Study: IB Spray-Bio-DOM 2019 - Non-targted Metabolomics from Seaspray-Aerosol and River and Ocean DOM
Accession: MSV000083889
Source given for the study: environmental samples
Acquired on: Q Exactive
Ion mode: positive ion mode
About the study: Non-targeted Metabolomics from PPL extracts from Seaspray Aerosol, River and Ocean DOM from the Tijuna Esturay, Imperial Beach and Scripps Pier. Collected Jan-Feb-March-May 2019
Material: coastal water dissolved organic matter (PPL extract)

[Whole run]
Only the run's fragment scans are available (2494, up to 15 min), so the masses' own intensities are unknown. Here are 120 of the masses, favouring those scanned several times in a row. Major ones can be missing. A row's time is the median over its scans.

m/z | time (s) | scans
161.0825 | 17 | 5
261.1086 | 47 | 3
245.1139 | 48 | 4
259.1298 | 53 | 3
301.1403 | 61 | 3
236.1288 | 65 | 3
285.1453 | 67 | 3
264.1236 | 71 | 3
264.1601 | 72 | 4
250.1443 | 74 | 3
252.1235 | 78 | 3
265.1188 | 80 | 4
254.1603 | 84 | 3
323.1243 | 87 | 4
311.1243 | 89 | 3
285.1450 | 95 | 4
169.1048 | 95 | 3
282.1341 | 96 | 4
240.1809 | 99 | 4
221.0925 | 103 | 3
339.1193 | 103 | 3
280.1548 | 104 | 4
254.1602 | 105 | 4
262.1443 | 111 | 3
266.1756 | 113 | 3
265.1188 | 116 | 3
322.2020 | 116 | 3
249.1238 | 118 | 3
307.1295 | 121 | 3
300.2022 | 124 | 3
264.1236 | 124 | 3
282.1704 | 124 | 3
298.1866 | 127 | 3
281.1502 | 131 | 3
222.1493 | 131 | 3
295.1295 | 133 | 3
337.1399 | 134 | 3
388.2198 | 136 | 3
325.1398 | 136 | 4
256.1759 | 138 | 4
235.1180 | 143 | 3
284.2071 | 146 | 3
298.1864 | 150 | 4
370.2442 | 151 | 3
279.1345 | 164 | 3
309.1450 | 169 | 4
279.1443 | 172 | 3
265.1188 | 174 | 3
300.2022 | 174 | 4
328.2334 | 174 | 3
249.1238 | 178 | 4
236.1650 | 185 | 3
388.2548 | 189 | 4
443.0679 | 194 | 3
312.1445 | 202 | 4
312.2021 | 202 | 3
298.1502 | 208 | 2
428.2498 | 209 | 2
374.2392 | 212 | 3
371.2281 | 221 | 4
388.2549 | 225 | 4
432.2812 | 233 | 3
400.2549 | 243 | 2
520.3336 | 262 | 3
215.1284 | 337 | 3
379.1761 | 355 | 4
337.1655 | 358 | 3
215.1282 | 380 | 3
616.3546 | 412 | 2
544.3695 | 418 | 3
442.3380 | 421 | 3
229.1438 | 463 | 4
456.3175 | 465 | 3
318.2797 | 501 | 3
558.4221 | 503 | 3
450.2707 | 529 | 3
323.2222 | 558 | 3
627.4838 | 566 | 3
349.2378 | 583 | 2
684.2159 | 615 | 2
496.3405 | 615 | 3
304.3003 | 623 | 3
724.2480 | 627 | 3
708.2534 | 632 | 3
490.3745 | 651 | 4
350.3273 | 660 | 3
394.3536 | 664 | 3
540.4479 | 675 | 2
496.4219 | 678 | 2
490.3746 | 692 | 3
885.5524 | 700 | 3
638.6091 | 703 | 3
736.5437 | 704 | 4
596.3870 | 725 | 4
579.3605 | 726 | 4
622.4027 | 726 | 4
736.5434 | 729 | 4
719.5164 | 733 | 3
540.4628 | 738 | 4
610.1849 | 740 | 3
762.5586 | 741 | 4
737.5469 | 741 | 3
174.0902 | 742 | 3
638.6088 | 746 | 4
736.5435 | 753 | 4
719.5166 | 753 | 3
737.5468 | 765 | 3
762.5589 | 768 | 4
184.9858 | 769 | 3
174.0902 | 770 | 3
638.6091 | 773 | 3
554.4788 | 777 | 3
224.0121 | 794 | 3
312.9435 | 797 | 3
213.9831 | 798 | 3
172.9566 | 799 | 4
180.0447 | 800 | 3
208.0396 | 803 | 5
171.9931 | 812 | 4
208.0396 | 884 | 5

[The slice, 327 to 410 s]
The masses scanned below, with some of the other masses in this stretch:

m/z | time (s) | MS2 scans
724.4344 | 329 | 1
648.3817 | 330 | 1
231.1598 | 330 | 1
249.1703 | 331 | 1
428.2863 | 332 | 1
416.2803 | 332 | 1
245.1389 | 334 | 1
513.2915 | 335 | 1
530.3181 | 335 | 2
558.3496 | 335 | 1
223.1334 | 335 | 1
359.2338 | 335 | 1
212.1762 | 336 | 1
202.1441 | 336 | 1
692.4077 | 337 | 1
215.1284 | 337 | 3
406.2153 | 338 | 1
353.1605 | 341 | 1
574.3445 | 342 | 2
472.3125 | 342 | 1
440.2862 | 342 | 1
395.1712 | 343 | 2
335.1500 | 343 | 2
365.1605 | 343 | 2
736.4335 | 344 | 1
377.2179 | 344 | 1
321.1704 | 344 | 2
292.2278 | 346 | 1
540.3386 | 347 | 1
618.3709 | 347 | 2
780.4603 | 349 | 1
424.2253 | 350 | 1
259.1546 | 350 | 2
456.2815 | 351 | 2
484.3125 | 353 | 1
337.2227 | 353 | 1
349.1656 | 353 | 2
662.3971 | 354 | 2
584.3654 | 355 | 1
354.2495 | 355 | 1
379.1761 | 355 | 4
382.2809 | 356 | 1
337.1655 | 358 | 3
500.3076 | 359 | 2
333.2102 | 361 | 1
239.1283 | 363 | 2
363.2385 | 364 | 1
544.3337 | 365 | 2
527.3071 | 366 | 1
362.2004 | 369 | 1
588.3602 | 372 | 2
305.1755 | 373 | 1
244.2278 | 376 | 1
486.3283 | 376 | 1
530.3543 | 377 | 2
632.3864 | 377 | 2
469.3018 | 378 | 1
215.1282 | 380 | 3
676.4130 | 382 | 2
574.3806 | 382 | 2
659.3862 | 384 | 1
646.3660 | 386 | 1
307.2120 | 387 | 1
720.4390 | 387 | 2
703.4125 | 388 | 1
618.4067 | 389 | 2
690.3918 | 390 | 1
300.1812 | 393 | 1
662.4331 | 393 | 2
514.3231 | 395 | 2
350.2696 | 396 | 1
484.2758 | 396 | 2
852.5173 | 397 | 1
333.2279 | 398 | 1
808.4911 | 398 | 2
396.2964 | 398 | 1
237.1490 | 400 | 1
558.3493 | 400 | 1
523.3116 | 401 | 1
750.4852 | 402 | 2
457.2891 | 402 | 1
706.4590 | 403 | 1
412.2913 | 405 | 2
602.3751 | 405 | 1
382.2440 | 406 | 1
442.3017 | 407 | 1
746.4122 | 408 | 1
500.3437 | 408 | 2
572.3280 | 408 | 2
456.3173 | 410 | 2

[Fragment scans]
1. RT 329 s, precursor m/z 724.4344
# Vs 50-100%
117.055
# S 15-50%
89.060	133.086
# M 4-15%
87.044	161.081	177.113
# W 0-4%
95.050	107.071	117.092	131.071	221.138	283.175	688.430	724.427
Ion C31H66NO17+, likely [M+NH4]+ of C31H62O17; structure open. Likely class: Carboxylic acids and derivatives.
Candidates for C31H62O17 [M+NH4]+, with the chance of each: 44% COC(=O)COCCOCCOCCOCCOCCOCCOCCOCCOCCOCCOCCOCCOCCOCCO; 9% O=C(O)CCOCCOCCOCCOCCOCCOCCOCCOCCOCCOCCOCCOCCOCCOCCO; 47% none of these
Annotated peaks: 724.427 C31H66NO17+ (precursor); 177.113 C8H17O4+; 161.081 C7H13O4+; 117.055 C5H9O3+; 89.060 C4H9O2+; 87.044 C4H7O2+

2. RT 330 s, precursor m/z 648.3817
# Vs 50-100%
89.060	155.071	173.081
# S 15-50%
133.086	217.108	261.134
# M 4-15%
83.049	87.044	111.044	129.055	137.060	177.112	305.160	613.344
Ion C28H58NO15+, likely [M+NH4]+ of C28H54O15; structure open.
Candidates for C28H54O15 [M+NH4]+, with the chance of each: 43% O=C(O)CCCCC(=O)OCCOCCOCCOCCOCCOCCOCCOCCOCCOCCOCCO; 57% none of these
Annotated peaks: 613.344 C28H53O14+; 305.160 C14H25O7+; 261.134 C12H21O6+; 217.108 C10H17O5+; 177.112 C8H17O4+; 173.081 C8H13O4+; 155.071 C8H11O3+; 137.060 C8H9O2+; 129.055 C6H9O3+; 111.044 C6H7O2+; 89.060 C4H9O2+; 87.044 C4H7O2+; 83.049 C5H7O+

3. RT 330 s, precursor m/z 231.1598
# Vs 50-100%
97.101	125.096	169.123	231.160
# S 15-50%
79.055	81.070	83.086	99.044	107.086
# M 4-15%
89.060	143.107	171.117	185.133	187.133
Ion formula C12H23O4+; adduct and structure open.
Annotated peaks: 231.160 C12H23O4+ (precursor); 187.133 C10H19O3+; 169.123 C10H17O2+; 143.107 C8H15O2+; 125.096 C8H13O+; 107.086 C8H11+; 99.044 C5H7O2+; 97.101 C7H13+; 89.060 C4H9O2+; 83.086 C6H11+; 81.070 C6H9+; 79.055 C6H7+

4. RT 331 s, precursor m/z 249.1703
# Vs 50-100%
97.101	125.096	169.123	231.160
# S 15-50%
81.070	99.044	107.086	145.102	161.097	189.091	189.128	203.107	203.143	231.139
Ion C12H25O5+, likely [M+H]+ of C12H24O5; structure open.
Candidates for C12H24O5 [M+H]+, with the chance of each: 16% O=C(CCCCCCCO)OCCOCCO (in silico); 84% none of these
Annotated peaks: 231.160 C12H23O4+; 169.123 C10H17O2+; 161.097 C11H13O+; 145.102 C11H13+; 125.096 C8H13O+; 107.086 C8H11+; 99.044 C5H7O2+; 97.101 C7H13+; 81.070 C6H9+

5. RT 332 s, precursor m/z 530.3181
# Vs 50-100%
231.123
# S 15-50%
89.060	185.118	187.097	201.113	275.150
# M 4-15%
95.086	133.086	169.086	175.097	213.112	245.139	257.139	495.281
Ion C23H48NO12+, likely [M+NH4]+ of C23H44O12; structure open.
Annotated peaks: 495.281 C23H43O11+; 275.150 C13H23O6+; 257.139 C13H21O5+; 245.139 C12H21O5+; 231.123 C11H19O5+; 213.112 C11H17O4+; 201.113 C10H17O4+; 187.097 C9H15O4+; 185.118 C10H17O3+; 175.097 C8H15O4+; 169.086 C9H13O3+; 95.086 C7H11+; 89.060 C4H9O2+

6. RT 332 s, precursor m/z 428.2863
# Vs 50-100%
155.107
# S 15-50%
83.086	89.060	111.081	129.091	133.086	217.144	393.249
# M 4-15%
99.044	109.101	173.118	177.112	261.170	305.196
Ion C19H42NO9+, likely [M+NH4]+ of C19H38O9; structure open.
Annotated peaks: 393.249 C19H37O8+; 217.144 C11H21O4+; 177.112 C8H17O4+; 173.118 C9H17O3+; 155.107 C9H15O2+; 129.091 C7H13O2+; 111.081 C7H11O+; 109.101 C8H13+; 99.044 C5H7O2+; 89.060 C4H9O2+; 83.086 C6H11+

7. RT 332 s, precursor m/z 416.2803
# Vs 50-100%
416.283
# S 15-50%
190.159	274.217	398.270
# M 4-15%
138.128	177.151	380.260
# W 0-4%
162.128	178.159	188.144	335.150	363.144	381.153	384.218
Ion C25H38NO4+, likely [M+H]+ of C25H37NO4; structure open.
Candidates for C25H37NO4 [M+H]+, with the chance of each: 9% Phomacin C, CC1=CC2C=C(C)C(C)C3C(CC(C)C)NC(=O)C23C(=O)C=CC(O)CC(CO)C1; 4% Cytochrysin B, CC1=CC2C=C(C)C(C)C3C(CC(C)C)NC(=O)C23OC(=O)C=CC(O)CC(C)C1; 87% none of these
Annotated peaks: 416.283 C25H38NO4+ (precursor); 398.270 C25H36NO3+; 380.260 C25H34NO2+; 274.217 C18H28NO+; 190.159 C13H20N+; 188.144 C13H18N+; 178.159 C12H20N+; 177.151 C12H19N+•; 162.128 C11H16N+; 138.128 C9H16N+

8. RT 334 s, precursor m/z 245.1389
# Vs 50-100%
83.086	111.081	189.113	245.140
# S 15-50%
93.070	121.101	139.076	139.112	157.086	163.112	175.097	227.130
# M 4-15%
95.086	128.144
Ion formula C12H21O5+; adduct and structure open.
Annotated peaks: 245.140 C12H21O5+ (precursor); 189.113 C9H17O4+; 175.097 C8H15O4+; 163.112 C11H15O+; 157.086 C8H13O3+; 139.112 C9H15O+; 139.076 C8H11O2+; 121.101 C9H13+; 111.081 C7H11O+; 95.086 C7H11+; 93.070 C7H9+; 83.086 C6H11+

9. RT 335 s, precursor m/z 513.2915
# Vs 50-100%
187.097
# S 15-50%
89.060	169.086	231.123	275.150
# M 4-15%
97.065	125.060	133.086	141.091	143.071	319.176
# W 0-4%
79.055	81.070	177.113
Comes out with scan 5, and together they fit one molecule, C23H44O12, as [M+NH4]+ there and [M+H]+ here. The ion is then C23H45O12+.
Candidates for C23H44O12 [M+H]+, with the chance of each: 14% O=C(CCCCCC(=O)OCCOCCOCCOCCO)OCCOCCOCCOCCO (in silico); 4% O=C(CCCCCC(=O)OCCOCCOCCOCCOCCO)OCCOCCOCCO (in silico); 82% none of these
Annotated peaks: 319.176 C15H27O7+; 275.150 C13H23O6+; 231.123 C11H19O5+; 187.097 C9H15O4+; 169.086 C9H13O3+; 143.071 C7H11O3+; 141.091 C8H13O2+; 125.060 C7H9O2+; 97.065 C6H9O+; 89.060 C4H9O2+

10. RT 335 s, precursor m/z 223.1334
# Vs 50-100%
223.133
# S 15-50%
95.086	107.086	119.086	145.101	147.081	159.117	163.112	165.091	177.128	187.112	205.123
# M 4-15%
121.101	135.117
Ion formula C13H19O3+; adduct and structure open.
Annotated peaks: 223.133 C13H19O3+ (precursor); 205.123 C13H17O2+; 187.112 C13H15O+; 177.128 C12H17O+; 165.091 C10H13O2+; 163.112 C11H15O+; 159.117 C12H15+; 147.081 C10H11O+; 145.101 C11H13+; 135.117 C10H15+; 121.101 C9H13+; 119.086 C9H11+; 107.086 C8H11+; 95.086 C7H11+

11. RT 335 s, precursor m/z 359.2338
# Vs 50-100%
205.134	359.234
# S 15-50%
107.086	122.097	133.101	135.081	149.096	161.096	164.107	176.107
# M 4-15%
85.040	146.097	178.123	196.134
Ion formula C21H31N2O3+; adduct and structure open.
Annotated peaks: 359.234 C21H31N2O3+ (precursor); 205.134 C12H17N2O+; 196.134 C11H18NO2+; 178.123 C11H16NO+; 176.107 C11H14NO+; 164.107 C10H14NO+; 161.096 C11H13O+; 149.096 C10H13O+; 146.097 C10H12N+; 135.081 C9H11O+; 122.097 C8H12N+; 107.086 C8H11+; 85.040 C3H5N2O+

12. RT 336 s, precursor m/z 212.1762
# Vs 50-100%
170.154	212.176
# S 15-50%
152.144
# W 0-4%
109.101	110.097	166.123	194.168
Ion C11H22N3O+, likely [M+H]+ of C11H21N3O; structure open.
Annotated peaks: 212.176 C11H22N3O+ (precursor); 170.154 C10H20NO+; 152.144 C10H18N+

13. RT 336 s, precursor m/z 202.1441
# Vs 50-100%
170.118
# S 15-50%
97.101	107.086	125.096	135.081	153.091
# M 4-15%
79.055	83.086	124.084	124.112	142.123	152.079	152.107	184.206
Ion C10H20NO3+, likely [M+H]+ of C10H19NO3; structure open. Likely class: Fatty Acyls.
Candidates for C10H19NO3 [M+H]+, with the chance of each: 42% methyl 9-amino-9-oxononanoate, COC(=O)CCCCCCCC(N)=O; 3% 10-amino-10-oxodecanoic acid, NC(=O)CCCCCCCCC(=O)O; 3% 8-amino-3,6-dimethyl-8-oxooctanoic acid, CC(CCC(C)CC(=O)O)CC(N)=O; 52% none of these
Annotated peaks: 170.118 C9H16NO2+; 153.091 C9H13O2+; 152.107 C9H14NO+; 142.123 C8H16NO+; 135.081 C9H11O+; 125.096 C8H13O+; 124.112 C8H14N+; 107.086 C8H11+; 97.101 C7H13+; 83.086 C6H11+; 79.055 C6H7+

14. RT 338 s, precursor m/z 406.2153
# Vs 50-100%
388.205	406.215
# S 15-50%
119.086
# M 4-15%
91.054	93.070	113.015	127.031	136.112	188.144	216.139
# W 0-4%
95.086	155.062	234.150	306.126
Ion C23H33ClNO3+, likely [M+H]+ of C23H32ClNO3; structure open.
Candidates for C23H32ClNO3 [M+H]+, with the chance of each: 19% halichlorine, CC1C=CC(O)C=C(Cl)CCOC(=O)C2=CCC3CCCC4(CCCC14)N3C2; 81% none of these
Annotated peaks: 406.215 C23H33ClNO3+ (precursor); 388.205 C23H31ClNO2+; 306.126 C17H21ClNO2+; 234.150 C14H20NO2+; 216.139 C14H18NO+; 188.144 C13H18N+; 136.112 C9H14N+; 127.031 C7H8Cl+; 119.086 C9H11+; 113.015 C6H6Cl+; 93.070 C7H9+; 91.054 C7H7+

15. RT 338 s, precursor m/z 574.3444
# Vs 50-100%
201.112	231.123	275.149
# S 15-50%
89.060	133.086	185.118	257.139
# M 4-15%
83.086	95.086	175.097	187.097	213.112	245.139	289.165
Ion C25H52NO13+, likely [M+NH4]+ of C25H48O13; structure open.
Annotated peaks: 289.165 C14H25O6+; 275.149 C13H23O6+; 257.139 C13H21O5+; 245.139 C12H21O5+; 231.123 C11H19O5+; 213.112 C11H17O4+; 201.112 C10H17O4+; 187.097 C9H15O4+; 185.118 C10H17O3+; 175.097 C8H15O4+; 95.086 C7H11+; 89.060 C4H9O2+; 83.086 C6H11+

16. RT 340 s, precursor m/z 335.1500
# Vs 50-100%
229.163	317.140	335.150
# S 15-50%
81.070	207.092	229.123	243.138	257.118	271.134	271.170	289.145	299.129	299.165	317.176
Ion formula C18H23O6+; adduct and structure open.
Annotated peaks: 335.150 C18H23O6+ (precursor); 317.140 C18H21O5+; 299.129 C18H19O4+; 289.145 C17H21O4+; 271.134 C17H19O3+; 257.118 C16H17O3+; 243.138 C16H19O2+; 229.123 C15H17O2+; 81.070 C6H9+

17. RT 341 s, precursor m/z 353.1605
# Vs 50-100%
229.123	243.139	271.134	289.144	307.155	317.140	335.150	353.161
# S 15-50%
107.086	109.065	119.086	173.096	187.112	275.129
Ion C18H25O7+, likely [M+H]+ of C18H24O7; structure open.
Annotated peaks: 353.161 C18H25O7+ (precursor); 335.150 C18H23O6+; 317.140 C18H21O5+; 307.155 C17H23O5+; 289.144 C17H21O4+; 275.129 C16H19O4+; 271.134 C17H19O3+; 243.139 C16H19O2+; 229.123 C15H17O2+; 187.112 C13H15O+; 173.096 C12H13O+; 119.086 C9H11+; 109.065 C7H9O+; 107.086 C8H11+

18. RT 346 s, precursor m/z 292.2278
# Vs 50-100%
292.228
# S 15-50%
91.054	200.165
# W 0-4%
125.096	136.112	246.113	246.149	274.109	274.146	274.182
Ion C18H30NO2+, likely [M]+ of C18H30NO2; structure open. Likely class: Benzene and substituted derivatives.
Candidates for C18H30NO2 [M]+, with the chance of each: 13% C[N+](C)(CCCCCCCCC(=O)O)Cc1ccccc1 (in silico); 87% none of these
Annotated peaks: 292.228 C18H30NO2+ (precursor); 200.165 C11H22NO2+; 91.054 C7H7+

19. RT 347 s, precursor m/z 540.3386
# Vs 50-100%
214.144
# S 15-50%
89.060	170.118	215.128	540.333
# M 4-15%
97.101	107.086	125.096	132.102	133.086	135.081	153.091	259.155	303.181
Ion C25H50NO11+, likely [M+H]+ of C25H49NO11; structure open.
Candidates for C25H49NO11 [M+H]+, with the chance of each: 14% NC(=O)CCCCCCCC(=O)OCCOCCOCCOCCOCCOCCOCCOCCO (in silico); 86% none of these
Annotated peaks: 540.333 C25H50NO11+ (precursor); 303.181 C15H27O6+; 259.155 C13H23O5+; 215.128 C11H19O4+; 214.144 C11H20NO3+; 170.118 C9H16NO2+; 153.091 C9H13O2+; 135.081 C9H11O+; 132.102 C6H14NO2+; 125.096 C8H13O+; 107.086 C8H11+; 97.101 C7H13+; 89.060 C4H9O2+

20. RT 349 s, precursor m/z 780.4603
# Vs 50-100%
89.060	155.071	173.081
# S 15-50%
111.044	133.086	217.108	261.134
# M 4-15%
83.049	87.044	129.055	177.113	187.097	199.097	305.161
Ion C34H70NO18+, likely [M+NH4]+ of C34H66O18; structure open.
Annotated peaks: 261.134 C12H21O6+; 217.108 C10H17O5+; 199.097 C10H15O4+; 187.097 C9H15O4+; 177.113 C8H17O4+; 173.081 C8H13O4+; 155.071 C8H11O3+; 129.055 C6H9O3+; 111.044 C6H7O2+; 89.060 C4H9O2+; 87.044 C4H7O2+; 83.049 C5H7O+

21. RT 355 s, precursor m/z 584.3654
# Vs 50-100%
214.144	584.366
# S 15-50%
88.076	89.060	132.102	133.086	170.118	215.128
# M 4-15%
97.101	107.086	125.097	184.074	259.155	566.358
Ion C27H54NO12+, likely [M+H]+ of C27H53NO12; structure open.
Annotated peaks: 584.366 C27H54NO12+ (precursor); 259.155 C13H23O5+; 215.128 C11H19O4+; 214.144 C11H20NO3+; 170.118 C9H16NO2+; 132.102 C6H14NO2+; 125.097 C8H13O+; 107.086 C8H11+; 97.101 C7H13+; 89.060 C4H9O2+; 88.076 C4H10NO+

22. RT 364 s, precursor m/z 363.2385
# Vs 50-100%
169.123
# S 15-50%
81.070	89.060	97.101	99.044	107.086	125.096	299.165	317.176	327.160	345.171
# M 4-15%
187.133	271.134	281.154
Ion formula C18H35O7+; adduct and structure open. This ion alone may not settle the call.
Annotated peaks: 187.133 C10H19O3+; 169.123 C10H17O2+; 125.096 C8H13O+; 107.086 C8H11+; 99.044 C5H7O2+; 97.101 C7H13+; 89.060 C4H9O2+; 81.070 C6H9+

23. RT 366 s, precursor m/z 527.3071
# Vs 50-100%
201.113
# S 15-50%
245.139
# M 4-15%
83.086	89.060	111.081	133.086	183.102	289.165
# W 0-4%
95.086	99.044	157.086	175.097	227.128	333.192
Likely O=C(CCCCCCC(=O)OCCOCCOCCOCCO)OCCOCCOCCOCCO (C24H46O12, [M+H]+).
Candidates for C24H46O12 [M+H]+, with the chance of each: 74% O=C(CCCCCCC(=O)OCCOCCOCCOCCO)OCCOCCOCCOCCO; 26% none of these
Annotated peaks: 289.165 C14H25O6+; 245.139 C12H21O5+; 201.113 C10H17O4+; 183.102 C10H15O3+; 111.081 C7H11O+; 89.060 C4H9O2+ from *CCOCCO; 83.086 C6H11+

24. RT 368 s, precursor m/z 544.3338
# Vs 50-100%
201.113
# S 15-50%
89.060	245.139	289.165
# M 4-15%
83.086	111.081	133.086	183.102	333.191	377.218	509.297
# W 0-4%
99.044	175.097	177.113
Comes out with scan 23, and the two masses fit one molecule, C24H46O12, as [M+H]+ there and [M+NH4]+ here. Tentatively O=C(CCCCCCC(=O)OCCOCCOCCOCCO)OCCOCCOCCOCCO (C24H46O12, [M+NH4]+). Likely class: Fatty Acyls.
Candidates for C24H46O12 [M+NH4]+, with the chance of each: 62% O=C(CCCCCCC(=O)OCCOCCOCCOCCO)OCCOCCOCCOCCO; 38% none of these
Annotated peaks: 509.297 C24H45O11+; 289.165 C14H25O6+; 245.139 C12H21O5+; 201.113 C10H17O4+; 183.102 C10H15O3+; 111.081 C7H11O+; 89.060 C4H9O2+; 83.086 C6H11+

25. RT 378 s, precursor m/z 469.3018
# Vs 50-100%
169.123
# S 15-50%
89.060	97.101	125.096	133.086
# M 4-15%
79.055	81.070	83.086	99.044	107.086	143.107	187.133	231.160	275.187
Ion C22H45O10+, likely [M+H]+ of C22H44O10; structure open. Likely class: Fatty Acyls.
Annotated peaks: 275.187 C14H27O5+; 231.160 C12H23O4+; 187.133 C10H19O3+; 169.123 C10H17O2+; 143.107 C8H15O2+; 125.096 C8H13O+; 107.086 C8H11+; 99.044 C5H7O2+; 97.101 C7H13+; 89.060 C4H9O2+; 83.086 C6H11+; 81.070 C6H9+; 79.055 C6H7+

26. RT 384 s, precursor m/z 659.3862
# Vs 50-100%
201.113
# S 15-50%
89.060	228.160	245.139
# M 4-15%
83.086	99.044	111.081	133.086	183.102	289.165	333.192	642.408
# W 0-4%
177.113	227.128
Ion C30H59O15+, likely [M+H]+ of C30H58O15; structure open.
Candidates for C30H58O15 [M+H]+, with the chance of each: 7% O=C(O)CCCCCCC(=O)OCCOCCOCCOCCOCCOCCOCCOCCOCCOCCOCCO (in silico); 6% O=C(CCCCCCC(=O)OCCOCCOCCOCCOCCOCCO)OCCOCCOCCOCCOCCO (in silico); 87% none of these
Annotated peaks: 333.192 C16H29O7+; 289.165 C14H25O6+; 245.139 C12H21O5+; 201.113 C10H17O4+; 183.102 C10H15O3+; 111.081 C7H11O+; 99.044 C5H7O2+; 89.060 C4H9O2+; 83.086 C6H11+

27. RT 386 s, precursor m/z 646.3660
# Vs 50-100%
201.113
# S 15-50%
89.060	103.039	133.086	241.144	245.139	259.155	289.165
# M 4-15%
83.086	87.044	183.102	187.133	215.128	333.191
Ion C28H56NO15+, likely [M+NH4]+ of C28H52O15; structure open. Likely class: Carboxylic acids and derivatives.
Candidates for C28H52O15 [M+NH4]+, with the chance of each: 17% O=C(O)CCCCCCC(=O)OCCOCCOCCOCCOCCOCCOCCOCCOCCOCC(=O)O (in silico); 83% none of these
Annotated peaks: 333.191 C16H29O7+; 289.165 C14H25O6+; 259.155 C13H23O5+; 245.139 C12H21O5+; 241.144 C13H21O4+; 215.128 C11H19O4+; 201.113 C10H17O4+; 187.133 C10H19O3+; 183.102 C10H15O3+; 103.039 C4H7O3+; 89.060 C4H9O2+; 87.044 C4H7O2+; 83.086 C6H11+

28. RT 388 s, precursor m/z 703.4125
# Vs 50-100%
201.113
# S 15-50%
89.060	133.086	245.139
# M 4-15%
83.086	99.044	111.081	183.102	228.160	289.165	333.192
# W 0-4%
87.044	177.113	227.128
Ion formula C32H63O16+; adduct and structure open.
Annotated peaks: 333.192 C16H29O7+; 289.165 C14H25O6+; 245.139 C12H21O5+; 201.113 C10H17O4+; 183.102 C10H15O3+; 111.081 C7H11O+; 99.044 C5H7O2+; 89.060 C4H9O2+; 83.086 C6H11+

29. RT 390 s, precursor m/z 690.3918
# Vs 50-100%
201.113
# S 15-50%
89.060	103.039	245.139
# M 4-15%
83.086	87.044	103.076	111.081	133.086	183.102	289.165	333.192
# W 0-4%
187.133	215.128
Ion C30H60NO16+, likely [M+NH4]+ of C30H56O16; structure open.
Candidates for C30H56O16 [M+NH4]+, with the chance of each: 16% O=C(O)CCCCCCC(=O)OCCOCCOCCOCCOCCOCCOCCOCCOCCOCCOCC(=O)O (in silico); 84% none of these
Annotated peaks: 333.192 C16H29O7+; 289.165 C14H25O6+; 245.139 C12H21O5+; 201.113 C10H17O4+; 183.102 C10H15O3+; 111.081 C7H11O+; 103.076 C5H11O2+; 103.039 C4H7O3+; 89.060 C4H9O2+; 87.044 C4H7O2+; 83.086 C6H11+

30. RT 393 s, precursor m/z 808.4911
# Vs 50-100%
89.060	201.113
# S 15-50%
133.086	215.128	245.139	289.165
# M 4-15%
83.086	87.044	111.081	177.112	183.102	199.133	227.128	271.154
Ion C36H74NO18+, likely [M+NH4]+ of C36H70O18; structure open.
Candidates for C36H70O18 [M+NH4]+, with the chance of each: 15% O=C(O)CCCCCCC(=O)OCCOCCOCCOCCOCCOCCOCCOCCOCCOCCOCCOCCOCCOCCO (in silico); 5% O=C(CCCCCCC(=O)OCCOCCOCCOCCOCCOCCOCCO)OCCOCCOCCOCCOCCOCCOCCO (in silico); 80% none of these
Annotated peaks: 289.165 C14H25O6+; 271.154 C14H23O5+; 245.139 C12H21O5+; 227.128 C12H19O4+; 215.128 C11H19O4+; 201.113 C10H17O4+; 199.133 C11H19O3+; 183.102 C10H15O3+; 177.112 C8H17O4+; 111.081 C7H11O+; 89.060 C4H9O2+; 87.044 C4H7O2+; 83.086 C6H11+

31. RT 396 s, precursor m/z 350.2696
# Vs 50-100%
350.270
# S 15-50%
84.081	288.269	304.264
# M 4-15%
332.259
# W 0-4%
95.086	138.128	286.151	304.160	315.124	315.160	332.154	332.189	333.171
Ion formula C21H36NO3+; adduct and structure open.
Annotated peaks: 350.270 C21H36NO3+ (precursor); 332.259 C21H34NO2+; 304.264 C20H34NO+; 288.269 C20H34N+; 138.128 C9H16N+; 84.081 C5H10N+

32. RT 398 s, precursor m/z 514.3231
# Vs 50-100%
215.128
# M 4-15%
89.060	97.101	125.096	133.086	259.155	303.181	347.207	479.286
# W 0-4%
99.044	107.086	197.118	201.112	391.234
Ion C23H48NO11+, likely [M+NH4]+ of C23H44O11; structure open.
Candidates for C23H44O11 [M+NH4]+, with the chance of each: 15% O=C(O)CCCCCCCC(=O)OCCOCCOCCOCCOCCOCCOCCO (in silico); 7% O=C(CCCCCCCC(=O)OCCOCCOCCOCCO)OCCOCCOCCO (in silico); 78% none of these
Annotated peaks: 479.286 C23H43O10+; 259.155 C13H23O5+; 215.128 C11H19O4+; 125.096 C8H13O+; 97.101 C7H13+; 89.060 C4H9O2+

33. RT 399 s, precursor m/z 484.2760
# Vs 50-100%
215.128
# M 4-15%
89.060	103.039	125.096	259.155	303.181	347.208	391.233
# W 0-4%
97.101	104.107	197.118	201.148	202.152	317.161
Ion C21H42NO11+, likely [M+NH4]+ of C21H38O11; structure open. Likely class: Carboxylic acids and derivatives.
Candidates for C21H38O11 [M+NH4]+, with the chance of each: 12% O=C(O)CCCCCCCC(=O)OCCOCCOCCOCCOCCOCC(=O)O (in silico); 88% none of these
Annotated peaks: 391.233 C19H35O8+; 347.208 C17H31O7+; 303.181 C15H27O6+; 259.155 C13H23O5+; 215.128 C11H19O4+; 125.096 C8H13O+; 103.039 C4H7O3+; 89.060 C4H9O2+

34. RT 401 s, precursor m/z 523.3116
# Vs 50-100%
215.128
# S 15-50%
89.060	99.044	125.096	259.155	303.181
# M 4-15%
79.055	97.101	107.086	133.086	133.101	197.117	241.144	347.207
Ion formula C25H47O11+; adduct and structure open. This ion alone may not settle the call.
Annotated peaks: 347.207 C17H31O7+; 303.181 C15H27O6+; 259.155 C13H23O5+; 241.144 C13H21O4+; 215.128 C11H19O4+; 197.117 C11H17O3+; 125.096 C8H13O+; 107.086 C8H11+; 99.044 C5H7O2+; 97.101 C7H13+; 89.060 C4H9O2+; 79.055 C6H7+

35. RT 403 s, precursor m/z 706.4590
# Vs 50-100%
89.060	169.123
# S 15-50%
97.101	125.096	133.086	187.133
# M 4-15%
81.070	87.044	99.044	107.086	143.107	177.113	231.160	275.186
Ion C32H68NO15+, likely [M+NH4]+ of C32H64O15; structure open.
Annotated peaks: 275.186 C14H27O5+; 231.160 C12H23O4+; 187.133 C10H19O3+; 177.113 C8H17O4+; 169.123 C10H17O2+; 143.107 C8H15O2+; 125.096 C8H13O+; 107.086 C8H11+; 99.044 C5H7O2+; 97.101 C7H13+; 89.060 C4H9O2+; 87.044 C4H7O2+; 81.070 C6H9+

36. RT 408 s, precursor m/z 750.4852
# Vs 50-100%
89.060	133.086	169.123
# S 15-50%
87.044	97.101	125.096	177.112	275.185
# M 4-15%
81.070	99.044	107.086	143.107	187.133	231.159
Ion C34H72NO16+, likely [M+NH4]+ of C34H68O16; structure open.
Annotated peaks: 275.185 C14H27O5+; 231.159 C12H23O4+; 187.133 C10H19O3+; 177.112 C8H17O4+; 169.123 C10H17O2+; 143.107 C8H15O2+; 125.096 C8H13O+; 107.086 C8H11+; 99.044 C5H7O2+; 97.101 C7H13+; 89.060 C4H9O2+; 87.044 C4H7O2+; 81.070 C6H9+

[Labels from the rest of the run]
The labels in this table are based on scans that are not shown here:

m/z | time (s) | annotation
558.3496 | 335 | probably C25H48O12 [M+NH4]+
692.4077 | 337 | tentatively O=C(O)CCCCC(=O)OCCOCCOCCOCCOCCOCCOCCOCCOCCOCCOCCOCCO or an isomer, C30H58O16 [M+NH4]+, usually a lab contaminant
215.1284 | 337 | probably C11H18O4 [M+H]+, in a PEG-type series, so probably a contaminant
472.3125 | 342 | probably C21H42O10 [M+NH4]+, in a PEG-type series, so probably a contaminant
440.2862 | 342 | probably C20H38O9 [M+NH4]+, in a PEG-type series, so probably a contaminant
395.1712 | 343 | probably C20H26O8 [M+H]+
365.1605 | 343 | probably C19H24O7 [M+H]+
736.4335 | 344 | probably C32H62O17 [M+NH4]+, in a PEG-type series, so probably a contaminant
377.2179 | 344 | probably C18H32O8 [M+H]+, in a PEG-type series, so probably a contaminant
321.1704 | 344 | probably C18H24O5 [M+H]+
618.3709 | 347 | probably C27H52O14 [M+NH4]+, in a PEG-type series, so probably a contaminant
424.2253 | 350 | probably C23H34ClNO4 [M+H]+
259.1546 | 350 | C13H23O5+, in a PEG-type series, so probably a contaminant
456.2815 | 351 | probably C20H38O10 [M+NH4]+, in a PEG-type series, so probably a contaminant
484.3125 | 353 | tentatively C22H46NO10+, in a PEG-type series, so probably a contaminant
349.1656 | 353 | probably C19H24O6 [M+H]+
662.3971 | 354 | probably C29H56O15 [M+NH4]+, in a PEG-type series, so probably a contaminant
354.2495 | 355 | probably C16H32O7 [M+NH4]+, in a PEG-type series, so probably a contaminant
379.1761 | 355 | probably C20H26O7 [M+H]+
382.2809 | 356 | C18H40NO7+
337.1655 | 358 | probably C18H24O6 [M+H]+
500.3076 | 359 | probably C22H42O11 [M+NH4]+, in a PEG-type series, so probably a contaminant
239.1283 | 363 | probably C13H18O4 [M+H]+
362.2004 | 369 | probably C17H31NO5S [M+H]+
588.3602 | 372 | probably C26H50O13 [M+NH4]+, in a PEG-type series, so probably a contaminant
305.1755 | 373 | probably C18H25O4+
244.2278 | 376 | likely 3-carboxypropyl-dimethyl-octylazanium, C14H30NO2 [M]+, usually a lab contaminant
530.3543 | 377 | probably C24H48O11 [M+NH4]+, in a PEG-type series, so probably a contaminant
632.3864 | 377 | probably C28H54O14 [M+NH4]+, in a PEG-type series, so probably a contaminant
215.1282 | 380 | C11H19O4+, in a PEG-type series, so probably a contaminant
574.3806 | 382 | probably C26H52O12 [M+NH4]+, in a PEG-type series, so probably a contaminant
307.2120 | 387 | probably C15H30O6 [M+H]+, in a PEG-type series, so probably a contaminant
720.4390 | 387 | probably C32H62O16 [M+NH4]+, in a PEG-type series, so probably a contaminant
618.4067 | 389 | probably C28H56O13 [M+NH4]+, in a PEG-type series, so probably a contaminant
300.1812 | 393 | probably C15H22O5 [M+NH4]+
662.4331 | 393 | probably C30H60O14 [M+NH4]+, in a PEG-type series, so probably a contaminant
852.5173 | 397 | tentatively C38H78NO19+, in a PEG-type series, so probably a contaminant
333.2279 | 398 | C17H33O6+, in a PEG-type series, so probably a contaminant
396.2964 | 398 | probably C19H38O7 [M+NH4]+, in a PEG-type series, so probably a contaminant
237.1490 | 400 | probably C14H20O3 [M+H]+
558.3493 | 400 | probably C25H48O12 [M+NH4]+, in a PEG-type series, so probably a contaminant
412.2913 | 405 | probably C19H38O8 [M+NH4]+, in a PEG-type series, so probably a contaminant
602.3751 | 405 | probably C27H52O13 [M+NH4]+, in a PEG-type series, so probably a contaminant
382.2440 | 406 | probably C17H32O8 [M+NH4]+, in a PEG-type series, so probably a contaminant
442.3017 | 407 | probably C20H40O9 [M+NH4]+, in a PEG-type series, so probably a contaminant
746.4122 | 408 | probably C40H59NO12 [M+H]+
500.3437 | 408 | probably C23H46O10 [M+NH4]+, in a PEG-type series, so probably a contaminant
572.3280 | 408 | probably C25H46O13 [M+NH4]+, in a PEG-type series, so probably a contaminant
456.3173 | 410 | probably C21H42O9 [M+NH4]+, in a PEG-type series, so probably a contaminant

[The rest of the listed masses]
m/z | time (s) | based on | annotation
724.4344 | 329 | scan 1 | probably C31H62O17 [M+NH4]+
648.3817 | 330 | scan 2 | probably C28H54O15 [M+NH4]+, in a PEG-type series, so probably a contaminant
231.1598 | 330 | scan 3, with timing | probably [M+H-H2O]+ of the molecule that gives 249.1703 (C12H24O5), in a PEG-type series, so probably a contaminant
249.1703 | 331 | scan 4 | probably C12H24O5 [M+H]+, in a PEG-type series, so probably a contaminant
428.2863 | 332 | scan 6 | probably C19H38O9 [M+NH4]+, in a PEG-type series, so probably a contaminant
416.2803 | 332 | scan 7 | probably C25H37NO4 [M+H]+
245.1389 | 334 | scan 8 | C12H21O5+, in a PEG-type series, so probably a contaminant
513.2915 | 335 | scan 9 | probably C23H44O12 [M+H]+, in a PEG-type series, so probably a contaminant
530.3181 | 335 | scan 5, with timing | probably [M+NH4]+ of the molecule that gives 513.2915 (C23H44O12), in a PEG-type series, so probably a contaminant
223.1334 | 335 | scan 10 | C13H19O3+
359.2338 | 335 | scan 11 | C21H31N2O3+
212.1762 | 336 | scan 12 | probably C11H21N3O [M+H]+
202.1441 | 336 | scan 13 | probably C10H19NO3 [M+H]+
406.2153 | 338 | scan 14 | probably C23H32ClNO3 [M+H]+
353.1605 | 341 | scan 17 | probably C18H24O7 [M+H]+
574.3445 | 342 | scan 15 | probably C25H48O13 [M+NH4]+, in a PEG-type series, so probably a contaminant
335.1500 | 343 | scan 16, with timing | probably [M+H-H2O]+ of the molecule that gives 353.1605 (C18H24O7)
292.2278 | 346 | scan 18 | probably C18H30NO2 [M]+
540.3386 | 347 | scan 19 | probably C25H49NO11 [M+H]+
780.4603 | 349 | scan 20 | probably C34H66O18 [M+NH4]+, in a PEG-type series, so probably a contaminant
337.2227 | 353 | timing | probably [M+H]+ of the molecule that gives 354.2495 (C16H32O7), in a PEG-type series, so probably a contaminant
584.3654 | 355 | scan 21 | probably C27H53NO12 [M+H]+
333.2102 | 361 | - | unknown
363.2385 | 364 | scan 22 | probably C18H35O7+
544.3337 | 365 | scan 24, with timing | probably [M+NH4]+ of the molecule that gives 527.3071 (likely O=C(CCCCCCC(=O)OCCOCCOCCOCCO)OCCOCCOCCOCCO), usually a lab contaminant
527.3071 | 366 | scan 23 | likely O=C(CCCCCCC(=O)OCCOCCOCCOCCO)OCCOCCOCCOCCO, C24H46O12 [M+H]+, usually a lab contaminant
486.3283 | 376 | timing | probably [M+NH4]+ of the molecule that gives 469.3018 (C22H44O10), in a PEG-type series, so probably a contaminant
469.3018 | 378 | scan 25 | probably C22H44O10 [M+H]+, in a PEG-type series, so probably a contaminant
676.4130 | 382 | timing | probably [M+NH4]+ of the molecule that gives 659.3862 (C30H58O15), in a PEG-type series, so probably a contaminant
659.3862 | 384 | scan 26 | probably C30H58O15 [M+H]+, in a PEG-type series, so probably a contaminant
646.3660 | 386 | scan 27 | probably C28H52O15 [M+NH4]+
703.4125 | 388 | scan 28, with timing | probably [M+H]+ of the molecule that gives 720.4390 (C32H62O16), in a PEG-type series, so probably a contaminant
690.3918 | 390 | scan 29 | probably C30H56O16 [M+NH4]+
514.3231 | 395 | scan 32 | probably C23H44O11 [M+NH4]+, in a PEG-type series, so probably a contaminant
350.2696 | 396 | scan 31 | C21H36NO3+
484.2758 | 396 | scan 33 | probably C21H38O11 [M+NH4]+
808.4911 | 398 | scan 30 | probably C36H70O18 [M+NH4]+, in a PEG-type series, so probably a contaminant
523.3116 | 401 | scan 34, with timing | probably [M+H-H2O]+ of the molecule that gives 558.3493 (C25H48O12), in a PEG-type series, so probably a contaminant
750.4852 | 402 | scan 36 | probably C34H68O16 [M+NH4]+, in a PEG-type series, so probably a contaminant
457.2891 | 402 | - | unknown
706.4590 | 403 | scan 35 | probably C32H64O15 [M+NH4]+, in a PEG-type series, so probably a contaminant

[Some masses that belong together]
- At 331 s, 2 masses probably come from one molecule, C12H24O5, in a PEG-type series, so probably a contaminant: 249.1703 [M+H]+ and 231.1598 [M+H-H2O]+.
- At 335 s, 2 masses probably come from one molecule, C23H44O12, in a PEG-type series, so probably a contaminant: 513.2915 [M+H]+ and 530.3181 [M+NH4]+.
- At 341 s, 2 masses probably come from one molecule, C18H24O7: 353.1605 [M+H]+ and 335.1500 [M+H-H2O]+.
- At 355 s, 2 masses probably come from one molecule, C16H32O7, in a PEG-type series, so probably a contaminant: 354.2495 [M+NH4]+ and 337.2227 [M+H]+.
- At 366 s, 2 masses probably come from one molecule, likely O=C(CCCCCCC(=O)OCCOCCOCCOCCO)OCCOCCOCCOCCO (C24H46O12), usually a lab contaminant: 527.3071 [M+H]+ and 544.3337 [M+NH4]+.
- At 378 s, 2 masses probably come from one molecule, C22H44O10, in a PEG-type series, so probably a contaminant: 469.3018 [M+H]+ and 486.3283 [M+NH4]+.
- At 384 s, 2 masses probably come from one molecule, C30H58O15, in a PEG-type series, so probably a contaminant: 659.3862 [M+H]+ and 676.4130 [M+NH4]+.
- At 387 s, 2 masses probably come from one molecule, C32H62O16, in a PEG-type series, so probably a contaminant: 720.4390 [M+NH4]+ and 703.4125 [M+H]+.
- At 400 s, 2 masses probably come from one molecule, C25H48O12, in a PEG-type series, so probably a contaminant: 558.3493 [M+NH4]+ and 523.3116 [M+H-H2O]+.